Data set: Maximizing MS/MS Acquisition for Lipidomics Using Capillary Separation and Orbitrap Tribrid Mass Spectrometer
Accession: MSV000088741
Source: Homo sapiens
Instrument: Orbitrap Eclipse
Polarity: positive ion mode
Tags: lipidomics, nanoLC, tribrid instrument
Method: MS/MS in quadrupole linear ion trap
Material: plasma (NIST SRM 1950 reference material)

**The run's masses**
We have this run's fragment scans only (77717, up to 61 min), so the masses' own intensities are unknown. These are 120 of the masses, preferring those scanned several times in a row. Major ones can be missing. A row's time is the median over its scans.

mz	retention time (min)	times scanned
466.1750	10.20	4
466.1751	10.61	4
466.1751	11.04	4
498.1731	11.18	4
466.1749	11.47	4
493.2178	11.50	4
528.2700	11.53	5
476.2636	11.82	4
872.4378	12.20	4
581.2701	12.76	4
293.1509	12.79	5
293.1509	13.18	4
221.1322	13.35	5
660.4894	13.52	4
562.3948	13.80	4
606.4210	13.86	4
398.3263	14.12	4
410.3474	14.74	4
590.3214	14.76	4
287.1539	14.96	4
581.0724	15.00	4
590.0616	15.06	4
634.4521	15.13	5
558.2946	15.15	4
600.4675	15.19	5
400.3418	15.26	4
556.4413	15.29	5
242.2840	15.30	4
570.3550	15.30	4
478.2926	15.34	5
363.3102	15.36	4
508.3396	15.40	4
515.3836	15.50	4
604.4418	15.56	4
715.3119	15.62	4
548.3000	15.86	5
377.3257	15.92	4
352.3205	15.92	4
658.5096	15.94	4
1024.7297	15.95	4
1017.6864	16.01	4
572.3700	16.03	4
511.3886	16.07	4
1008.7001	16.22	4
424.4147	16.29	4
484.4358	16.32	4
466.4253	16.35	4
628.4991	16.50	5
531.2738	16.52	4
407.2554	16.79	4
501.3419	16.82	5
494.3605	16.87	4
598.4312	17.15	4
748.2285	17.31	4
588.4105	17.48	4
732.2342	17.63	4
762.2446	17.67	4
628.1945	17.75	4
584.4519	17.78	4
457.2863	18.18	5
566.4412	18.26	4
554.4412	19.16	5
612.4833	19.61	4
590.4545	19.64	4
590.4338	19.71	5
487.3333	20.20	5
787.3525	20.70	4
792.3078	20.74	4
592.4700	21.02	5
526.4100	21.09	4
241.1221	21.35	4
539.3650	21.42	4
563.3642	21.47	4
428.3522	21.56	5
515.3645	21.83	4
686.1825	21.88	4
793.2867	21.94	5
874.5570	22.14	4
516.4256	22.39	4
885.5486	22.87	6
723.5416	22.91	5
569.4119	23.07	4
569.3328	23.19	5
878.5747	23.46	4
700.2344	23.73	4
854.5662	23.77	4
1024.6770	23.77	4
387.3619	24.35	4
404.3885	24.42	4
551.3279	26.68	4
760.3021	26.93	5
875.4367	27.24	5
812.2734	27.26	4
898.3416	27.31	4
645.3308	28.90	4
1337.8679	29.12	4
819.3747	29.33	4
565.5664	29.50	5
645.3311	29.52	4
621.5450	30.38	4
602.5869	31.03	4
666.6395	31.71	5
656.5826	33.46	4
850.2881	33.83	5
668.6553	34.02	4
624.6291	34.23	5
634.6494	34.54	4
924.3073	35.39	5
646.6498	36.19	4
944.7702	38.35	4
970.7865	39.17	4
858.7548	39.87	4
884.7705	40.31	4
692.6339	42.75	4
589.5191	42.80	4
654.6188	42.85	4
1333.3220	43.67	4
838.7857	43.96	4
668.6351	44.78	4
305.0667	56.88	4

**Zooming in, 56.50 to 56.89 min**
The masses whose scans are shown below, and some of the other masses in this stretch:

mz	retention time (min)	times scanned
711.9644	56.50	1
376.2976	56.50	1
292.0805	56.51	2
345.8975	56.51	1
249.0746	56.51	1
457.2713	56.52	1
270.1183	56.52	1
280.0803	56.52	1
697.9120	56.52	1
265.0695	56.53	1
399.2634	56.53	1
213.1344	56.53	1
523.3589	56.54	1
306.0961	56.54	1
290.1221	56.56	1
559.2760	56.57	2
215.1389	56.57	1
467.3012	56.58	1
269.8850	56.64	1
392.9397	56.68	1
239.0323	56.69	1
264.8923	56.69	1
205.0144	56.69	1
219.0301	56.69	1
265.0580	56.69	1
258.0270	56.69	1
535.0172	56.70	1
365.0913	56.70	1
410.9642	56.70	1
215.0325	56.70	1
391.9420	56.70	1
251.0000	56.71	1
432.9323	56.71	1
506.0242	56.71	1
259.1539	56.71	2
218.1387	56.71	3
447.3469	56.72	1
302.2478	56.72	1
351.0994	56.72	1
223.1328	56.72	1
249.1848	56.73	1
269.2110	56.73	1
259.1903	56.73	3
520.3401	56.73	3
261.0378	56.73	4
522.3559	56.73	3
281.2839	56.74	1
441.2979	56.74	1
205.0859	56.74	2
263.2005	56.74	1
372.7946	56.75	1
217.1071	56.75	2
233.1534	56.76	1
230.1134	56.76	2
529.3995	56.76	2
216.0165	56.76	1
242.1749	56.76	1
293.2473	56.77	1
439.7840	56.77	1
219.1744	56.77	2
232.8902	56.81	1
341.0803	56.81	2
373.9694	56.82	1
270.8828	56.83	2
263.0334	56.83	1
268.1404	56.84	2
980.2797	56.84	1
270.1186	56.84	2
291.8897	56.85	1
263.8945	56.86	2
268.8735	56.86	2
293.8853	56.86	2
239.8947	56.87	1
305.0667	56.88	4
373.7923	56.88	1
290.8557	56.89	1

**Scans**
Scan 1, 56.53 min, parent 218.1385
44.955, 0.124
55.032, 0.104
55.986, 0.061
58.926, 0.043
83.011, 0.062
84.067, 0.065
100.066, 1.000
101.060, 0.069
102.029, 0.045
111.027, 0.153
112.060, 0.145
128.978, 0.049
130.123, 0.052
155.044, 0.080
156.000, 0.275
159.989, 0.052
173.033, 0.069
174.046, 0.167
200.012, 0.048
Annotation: Ion formula probably C10H20NO4+. Much of the strong signal is not assigned to this ion.

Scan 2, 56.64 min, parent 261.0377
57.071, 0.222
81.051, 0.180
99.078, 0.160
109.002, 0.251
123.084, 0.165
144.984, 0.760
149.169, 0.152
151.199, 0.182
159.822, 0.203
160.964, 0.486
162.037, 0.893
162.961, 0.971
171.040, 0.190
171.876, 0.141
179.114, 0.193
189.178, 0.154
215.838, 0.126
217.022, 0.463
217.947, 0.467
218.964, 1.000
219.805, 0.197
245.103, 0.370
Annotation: Formula: undetermined. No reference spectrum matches.

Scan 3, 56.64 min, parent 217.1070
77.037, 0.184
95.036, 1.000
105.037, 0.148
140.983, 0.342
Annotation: Ion formula probably C10H17O5+. This ion alone may not settle the call. Much of the strong signal is not assigned to this ion.

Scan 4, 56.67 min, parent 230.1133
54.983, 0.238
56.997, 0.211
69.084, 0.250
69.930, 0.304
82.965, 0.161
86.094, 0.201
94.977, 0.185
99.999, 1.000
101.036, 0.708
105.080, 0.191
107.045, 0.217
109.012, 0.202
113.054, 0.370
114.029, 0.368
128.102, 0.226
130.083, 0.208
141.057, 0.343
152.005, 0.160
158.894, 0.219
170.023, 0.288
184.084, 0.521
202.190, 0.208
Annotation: Formula: undetermined. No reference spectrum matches.

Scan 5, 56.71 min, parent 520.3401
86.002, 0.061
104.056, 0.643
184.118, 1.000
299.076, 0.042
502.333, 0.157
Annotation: Composition C26H51NO7P+; not identified further. This scan alone may not settle the call. Much of the strong signal is not assigned to this ion.

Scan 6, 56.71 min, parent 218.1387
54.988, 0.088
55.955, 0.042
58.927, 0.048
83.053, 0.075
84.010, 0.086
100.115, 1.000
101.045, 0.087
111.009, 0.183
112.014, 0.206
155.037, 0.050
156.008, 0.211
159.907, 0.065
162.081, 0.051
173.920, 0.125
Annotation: Ion formula probably C10H20NO4+. Much of the strong signal is not assigned to this ion.

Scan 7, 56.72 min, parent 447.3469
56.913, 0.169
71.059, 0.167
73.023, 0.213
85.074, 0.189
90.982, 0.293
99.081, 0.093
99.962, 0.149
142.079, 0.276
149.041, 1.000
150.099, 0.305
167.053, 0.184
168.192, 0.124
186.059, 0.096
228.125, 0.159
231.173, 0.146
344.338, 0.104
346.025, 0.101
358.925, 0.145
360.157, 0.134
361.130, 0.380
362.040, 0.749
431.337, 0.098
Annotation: Ion formula probably C28H47O4+. Much of the strong signal is not assigned to this ion.

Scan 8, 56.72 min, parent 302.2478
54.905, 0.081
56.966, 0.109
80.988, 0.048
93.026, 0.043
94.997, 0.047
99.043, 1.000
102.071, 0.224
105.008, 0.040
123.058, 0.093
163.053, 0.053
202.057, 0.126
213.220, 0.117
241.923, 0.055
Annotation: Ion formula probably C20H32NO+. Much of the strong signal is not assigned to this ion.

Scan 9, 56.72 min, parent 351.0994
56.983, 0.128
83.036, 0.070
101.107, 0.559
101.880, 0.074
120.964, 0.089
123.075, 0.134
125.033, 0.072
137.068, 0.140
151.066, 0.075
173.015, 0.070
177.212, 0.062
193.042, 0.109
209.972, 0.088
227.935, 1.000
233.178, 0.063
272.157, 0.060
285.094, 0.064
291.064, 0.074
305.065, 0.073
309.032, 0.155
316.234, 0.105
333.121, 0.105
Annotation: Ion formula probably C19H20KO4+. This ion alone may not settle the call. Much of the strong signal is not assigned to this ion.

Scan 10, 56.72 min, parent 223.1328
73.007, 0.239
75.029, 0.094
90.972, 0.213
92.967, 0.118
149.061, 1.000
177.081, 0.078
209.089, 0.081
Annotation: Ion formula probably C13H19O3+.

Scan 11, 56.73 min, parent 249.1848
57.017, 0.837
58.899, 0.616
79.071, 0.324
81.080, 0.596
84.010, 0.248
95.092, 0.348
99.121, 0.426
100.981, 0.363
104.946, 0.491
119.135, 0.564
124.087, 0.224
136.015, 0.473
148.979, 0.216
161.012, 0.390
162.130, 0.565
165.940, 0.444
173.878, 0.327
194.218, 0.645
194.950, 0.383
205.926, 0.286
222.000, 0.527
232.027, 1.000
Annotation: Ion formula probably C16H25O2+. Much of the strong signal is not assigned to this ion.

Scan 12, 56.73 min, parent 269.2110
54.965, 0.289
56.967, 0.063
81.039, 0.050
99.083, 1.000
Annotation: Ion formula probably C16H29O3+. This ion alone may not settle the call. Much of the strong signal is not assigned to this ion.

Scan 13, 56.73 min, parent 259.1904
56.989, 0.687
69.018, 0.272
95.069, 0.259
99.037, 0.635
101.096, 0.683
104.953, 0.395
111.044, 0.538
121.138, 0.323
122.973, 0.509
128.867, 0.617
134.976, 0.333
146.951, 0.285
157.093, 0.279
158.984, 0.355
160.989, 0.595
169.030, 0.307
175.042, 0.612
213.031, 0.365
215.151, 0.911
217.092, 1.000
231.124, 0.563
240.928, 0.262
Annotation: Ion formula probably C14H27O4+. Much of the strong signal is not assigned to this ion.

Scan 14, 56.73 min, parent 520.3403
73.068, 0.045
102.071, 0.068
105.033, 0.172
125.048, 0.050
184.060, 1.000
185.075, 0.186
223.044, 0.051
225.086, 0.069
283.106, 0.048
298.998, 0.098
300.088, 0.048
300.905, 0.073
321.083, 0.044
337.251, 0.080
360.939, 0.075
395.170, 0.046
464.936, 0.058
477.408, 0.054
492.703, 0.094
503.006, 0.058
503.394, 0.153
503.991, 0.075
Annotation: Likely formula C26H50NO7P ([M+H]+, ion C26H51NO7P+). Likely class: Glycerophospholipids. This scan alone may not settle the call.
Annotated peaks:
- m/z 105.033 C7H5O+
- m/z 184.060 C8H10NO4+
- m/z 337.251 C24H33O+

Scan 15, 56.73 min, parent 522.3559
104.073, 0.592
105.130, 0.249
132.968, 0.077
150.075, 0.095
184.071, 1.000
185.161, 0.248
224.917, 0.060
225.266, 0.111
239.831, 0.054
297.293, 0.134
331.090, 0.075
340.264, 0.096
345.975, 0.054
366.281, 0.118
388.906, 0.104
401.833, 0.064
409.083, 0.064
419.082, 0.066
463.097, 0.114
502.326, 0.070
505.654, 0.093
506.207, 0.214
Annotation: Ion formula probably C26H53NO7P+. Much of the strong signal is not assigned to this ion.

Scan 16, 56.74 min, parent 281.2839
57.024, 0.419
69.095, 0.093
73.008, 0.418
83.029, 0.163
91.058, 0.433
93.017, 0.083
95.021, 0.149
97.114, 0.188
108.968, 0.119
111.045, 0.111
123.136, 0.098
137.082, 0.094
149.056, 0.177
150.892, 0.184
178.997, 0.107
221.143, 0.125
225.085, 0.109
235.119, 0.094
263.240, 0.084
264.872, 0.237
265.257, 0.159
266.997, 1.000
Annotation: Formula: undetermined. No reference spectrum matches.

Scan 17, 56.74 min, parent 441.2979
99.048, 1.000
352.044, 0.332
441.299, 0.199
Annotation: Ion formula probably C26H42NaO4+. Much of the strong signal is not assigned to this ion.

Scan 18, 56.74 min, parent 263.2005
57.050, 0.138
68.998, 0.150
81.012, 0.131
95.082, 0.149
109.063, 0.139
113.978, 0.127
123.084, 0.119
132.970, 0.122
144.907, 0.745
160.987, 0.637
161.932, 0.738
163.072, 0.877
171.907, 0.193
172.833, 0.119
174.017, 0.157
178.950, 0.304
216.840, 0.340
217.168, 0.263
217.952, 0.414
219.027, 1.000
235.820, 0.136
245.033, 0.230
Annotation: Ion formula probably C17H27O2+. Much of the strong signal is not assigned to this ion.

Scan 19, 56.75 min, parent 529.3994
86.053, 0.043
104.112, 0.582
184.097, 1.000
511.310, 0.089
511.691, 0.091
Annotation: Ion formula probably C32H53N2O4+. This scan alone may not settle the call.
Annotated peaks:
- m/z 184.097 C9H14NO3+

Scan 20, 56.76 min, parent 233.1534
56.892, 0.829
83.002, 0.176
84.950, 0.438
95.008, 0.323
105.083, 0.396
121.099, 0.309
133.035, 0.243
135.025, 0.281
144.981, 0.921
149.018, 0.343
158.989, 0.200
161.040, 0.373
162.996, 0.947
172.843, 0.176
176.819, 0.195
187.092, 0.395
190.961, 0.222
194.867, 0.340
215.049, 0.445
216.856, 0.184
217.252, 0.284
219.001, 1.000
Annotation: Formula: undetermined. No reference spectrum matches.

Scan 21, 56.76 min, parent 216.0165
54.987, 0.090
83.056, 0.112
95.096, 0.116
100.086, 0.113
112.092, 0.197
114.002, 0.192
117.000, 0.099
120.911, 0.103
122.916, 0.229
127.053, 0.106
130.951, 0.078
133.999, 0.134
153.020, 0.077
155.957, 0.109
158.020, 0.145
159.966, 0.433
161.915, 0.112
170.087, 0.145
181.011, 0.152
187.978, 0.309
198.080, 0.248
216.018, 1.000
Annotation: Formula: undetermined. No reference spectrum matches.

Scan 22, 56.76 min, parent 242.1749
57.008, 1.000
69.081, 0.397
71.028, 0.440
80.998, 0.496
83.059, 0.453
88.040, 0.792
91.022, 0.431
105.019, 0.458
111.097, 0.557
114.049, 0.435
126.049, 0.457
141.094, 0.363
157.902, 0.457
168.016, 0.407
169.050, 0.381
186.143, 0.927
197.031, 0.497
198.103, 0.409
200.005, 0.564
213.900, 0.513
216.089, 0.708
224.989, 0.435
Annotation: Ion formula probably C13H24NO3+.

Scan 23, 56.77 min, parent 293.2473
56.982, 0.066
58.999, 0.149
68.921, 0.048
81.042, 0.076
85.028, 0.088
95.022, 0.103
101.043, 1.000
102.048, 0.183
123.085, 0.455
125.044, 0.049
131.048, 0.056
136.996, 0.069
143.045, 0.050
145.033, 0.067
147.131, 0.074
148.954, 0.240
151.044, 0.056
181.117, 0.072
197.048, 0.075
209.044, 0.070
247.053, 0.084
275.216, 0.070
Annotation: Formula: undetermined. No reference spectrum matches.

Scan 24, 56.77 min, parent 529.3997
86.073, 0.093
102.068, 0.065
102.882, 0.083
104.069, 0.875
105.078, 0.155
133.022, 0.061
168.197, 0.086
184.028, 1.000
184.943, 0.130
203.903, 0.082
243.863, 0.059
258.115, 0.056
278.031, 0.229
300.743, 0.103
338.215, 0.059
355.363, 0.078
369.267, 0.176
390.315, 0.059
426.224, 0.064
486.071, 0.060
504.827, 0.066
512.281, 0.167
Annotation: Ion formula probably C32H53N2O4+.

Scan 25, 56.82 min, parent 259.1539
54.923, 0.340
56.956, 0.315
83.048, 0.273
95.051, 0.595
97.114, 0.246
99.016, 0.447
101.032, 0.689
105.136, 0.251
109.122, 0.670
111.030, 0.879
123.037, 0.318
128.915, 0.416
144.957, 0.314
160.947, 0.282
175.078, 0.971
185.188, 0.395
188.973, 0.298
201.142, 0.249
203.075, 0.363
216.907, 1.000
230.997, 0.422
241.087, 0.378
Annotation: Formula: undetermined. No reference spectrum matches.

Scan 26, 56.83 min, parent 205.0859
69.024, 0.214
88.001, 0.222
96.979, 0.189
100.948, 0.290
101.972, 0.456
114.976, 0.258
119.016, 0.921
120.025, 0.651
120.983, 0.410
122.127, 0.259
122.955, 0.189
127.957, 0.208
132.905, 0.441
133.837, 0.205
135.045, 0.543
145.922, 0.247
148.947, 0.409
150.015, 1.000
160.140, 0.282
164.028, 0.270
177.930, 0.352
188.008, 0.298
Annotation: Ion formula probably C12H13O3+. Much of the strong signal is not assigned to this ion.

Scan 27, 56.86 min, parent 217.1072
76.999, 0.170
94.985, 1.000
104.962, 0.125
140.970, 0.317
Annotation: Ion formula probably C10H17O5+. This ion alone may not settle the call. Much of the strong signal is not assigned to this ion.

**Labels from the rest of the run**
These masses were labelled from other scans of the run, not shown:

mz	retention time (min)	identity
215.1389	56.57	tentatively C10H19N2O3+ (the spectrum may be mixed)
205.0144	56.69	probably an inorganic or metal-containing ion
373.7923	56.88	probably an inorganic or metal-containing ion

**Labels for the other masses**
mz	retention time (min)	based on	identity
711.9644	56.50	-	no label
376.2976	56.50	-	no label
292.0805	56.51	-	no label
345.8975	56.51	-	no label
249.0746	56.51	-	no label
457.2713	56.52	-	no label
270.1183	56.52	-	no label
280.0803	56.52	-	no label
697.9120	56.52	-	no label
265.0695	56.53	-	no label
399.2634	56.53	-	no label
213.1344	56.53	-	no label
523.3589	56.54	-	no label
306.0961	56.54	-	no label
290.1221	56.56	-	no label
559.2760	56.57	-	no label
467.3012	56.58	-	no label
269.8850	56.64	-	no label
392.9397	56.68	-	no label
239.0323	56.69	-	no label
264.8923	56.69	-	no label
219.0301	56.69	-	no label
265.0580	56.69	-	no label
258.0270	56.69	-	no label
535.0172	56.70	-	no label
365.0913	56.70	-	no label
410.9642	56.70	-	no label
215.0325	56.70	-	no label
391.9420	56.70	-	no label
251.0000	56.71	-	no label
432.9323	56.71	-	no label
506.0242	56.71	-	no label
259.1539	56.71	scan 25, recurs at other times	no label (perhaps background, or a peak's tail)
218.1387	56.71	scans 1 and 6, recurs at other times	tentatively C10H20NO4+ (the spectrum may be mixed) (perhaps background, or a peak's tail)
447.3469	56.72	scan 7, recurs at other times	tentatively C28H47O4+ (the spectrum may be mixed) (perhaps background, or a peak's tail)
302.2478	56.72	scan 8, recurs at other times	tentatively C20H32NO+ (the spectrum may be mixed) (perhaps background, or a peak's tail)
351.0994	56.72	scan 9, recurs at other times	tentatively C19H20KO4+ (the spectrum may be mixed) (perhaps background, or a peak's tail)
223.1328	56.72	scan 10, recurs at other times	tentatively C13H19O3+ (perhaps background, or a peak's tail)
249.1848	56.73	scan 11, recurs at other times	tentatively C16H25O2+ (the spectrum may be mixed) (perhaps background, or a peak's tail)
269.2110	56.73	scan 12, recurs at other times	tentatively C16H29O3+ (the spectrum may be mixed) (perhaps background, or a peak's tail)
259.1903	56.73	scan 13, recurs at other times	tentatively C14H27O4+ (the spectrum may be mixed) (perhaps background, or a peak's tail)
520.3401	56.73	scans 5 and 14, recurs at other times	probably C26H50NO7P [M+H]+ (perhaps background, or a peak's tail)
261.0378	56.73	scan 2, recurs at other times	no label (perhaps background, or a peak's tail)
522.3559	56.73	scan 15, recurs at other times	tentatively C26H53NO7P+ (the spectrum may be mixed) (perhaps background, or a peak's tail)
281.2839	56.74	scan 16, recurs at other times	no label (perhaps background, or a peak's tail)
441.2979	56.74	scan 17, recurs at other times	tentatively C26H42NaO4+ (the spectrum may be mixed) (perhaps background, or a peak's tail)
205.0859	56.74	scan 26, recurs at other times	tentatively C12H13O3+ (the spectrum may be mixed) (perhaps background, or a peak's tail)
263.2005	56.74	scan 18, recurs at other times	tentatively C17H27O2+ (the spectrum may be mixed) (perhaps background, or a peak's tail)
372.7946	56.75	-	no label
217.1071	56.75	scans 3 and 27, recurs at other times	tentatively C10H17O5+ (the spectrum may be mixed) (perhaps background, or a peak's tail)
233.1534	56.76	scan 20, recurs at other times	no label (perhaps background, or a peak's tail)
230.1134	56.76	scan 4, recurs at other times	no label (perhaps background, or a peak's tail)
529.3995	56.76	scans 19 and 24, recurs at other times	tentatively C32H53N2O4+ (perhaps background, or a peak's tail)
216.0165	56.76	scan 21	no label
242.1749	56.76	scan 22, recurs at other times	tentatively C13H24NO3+ (perhaps background, or a peak's tail)
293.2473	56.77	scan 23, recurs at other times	no label (perhaps background, or a peak's tail)
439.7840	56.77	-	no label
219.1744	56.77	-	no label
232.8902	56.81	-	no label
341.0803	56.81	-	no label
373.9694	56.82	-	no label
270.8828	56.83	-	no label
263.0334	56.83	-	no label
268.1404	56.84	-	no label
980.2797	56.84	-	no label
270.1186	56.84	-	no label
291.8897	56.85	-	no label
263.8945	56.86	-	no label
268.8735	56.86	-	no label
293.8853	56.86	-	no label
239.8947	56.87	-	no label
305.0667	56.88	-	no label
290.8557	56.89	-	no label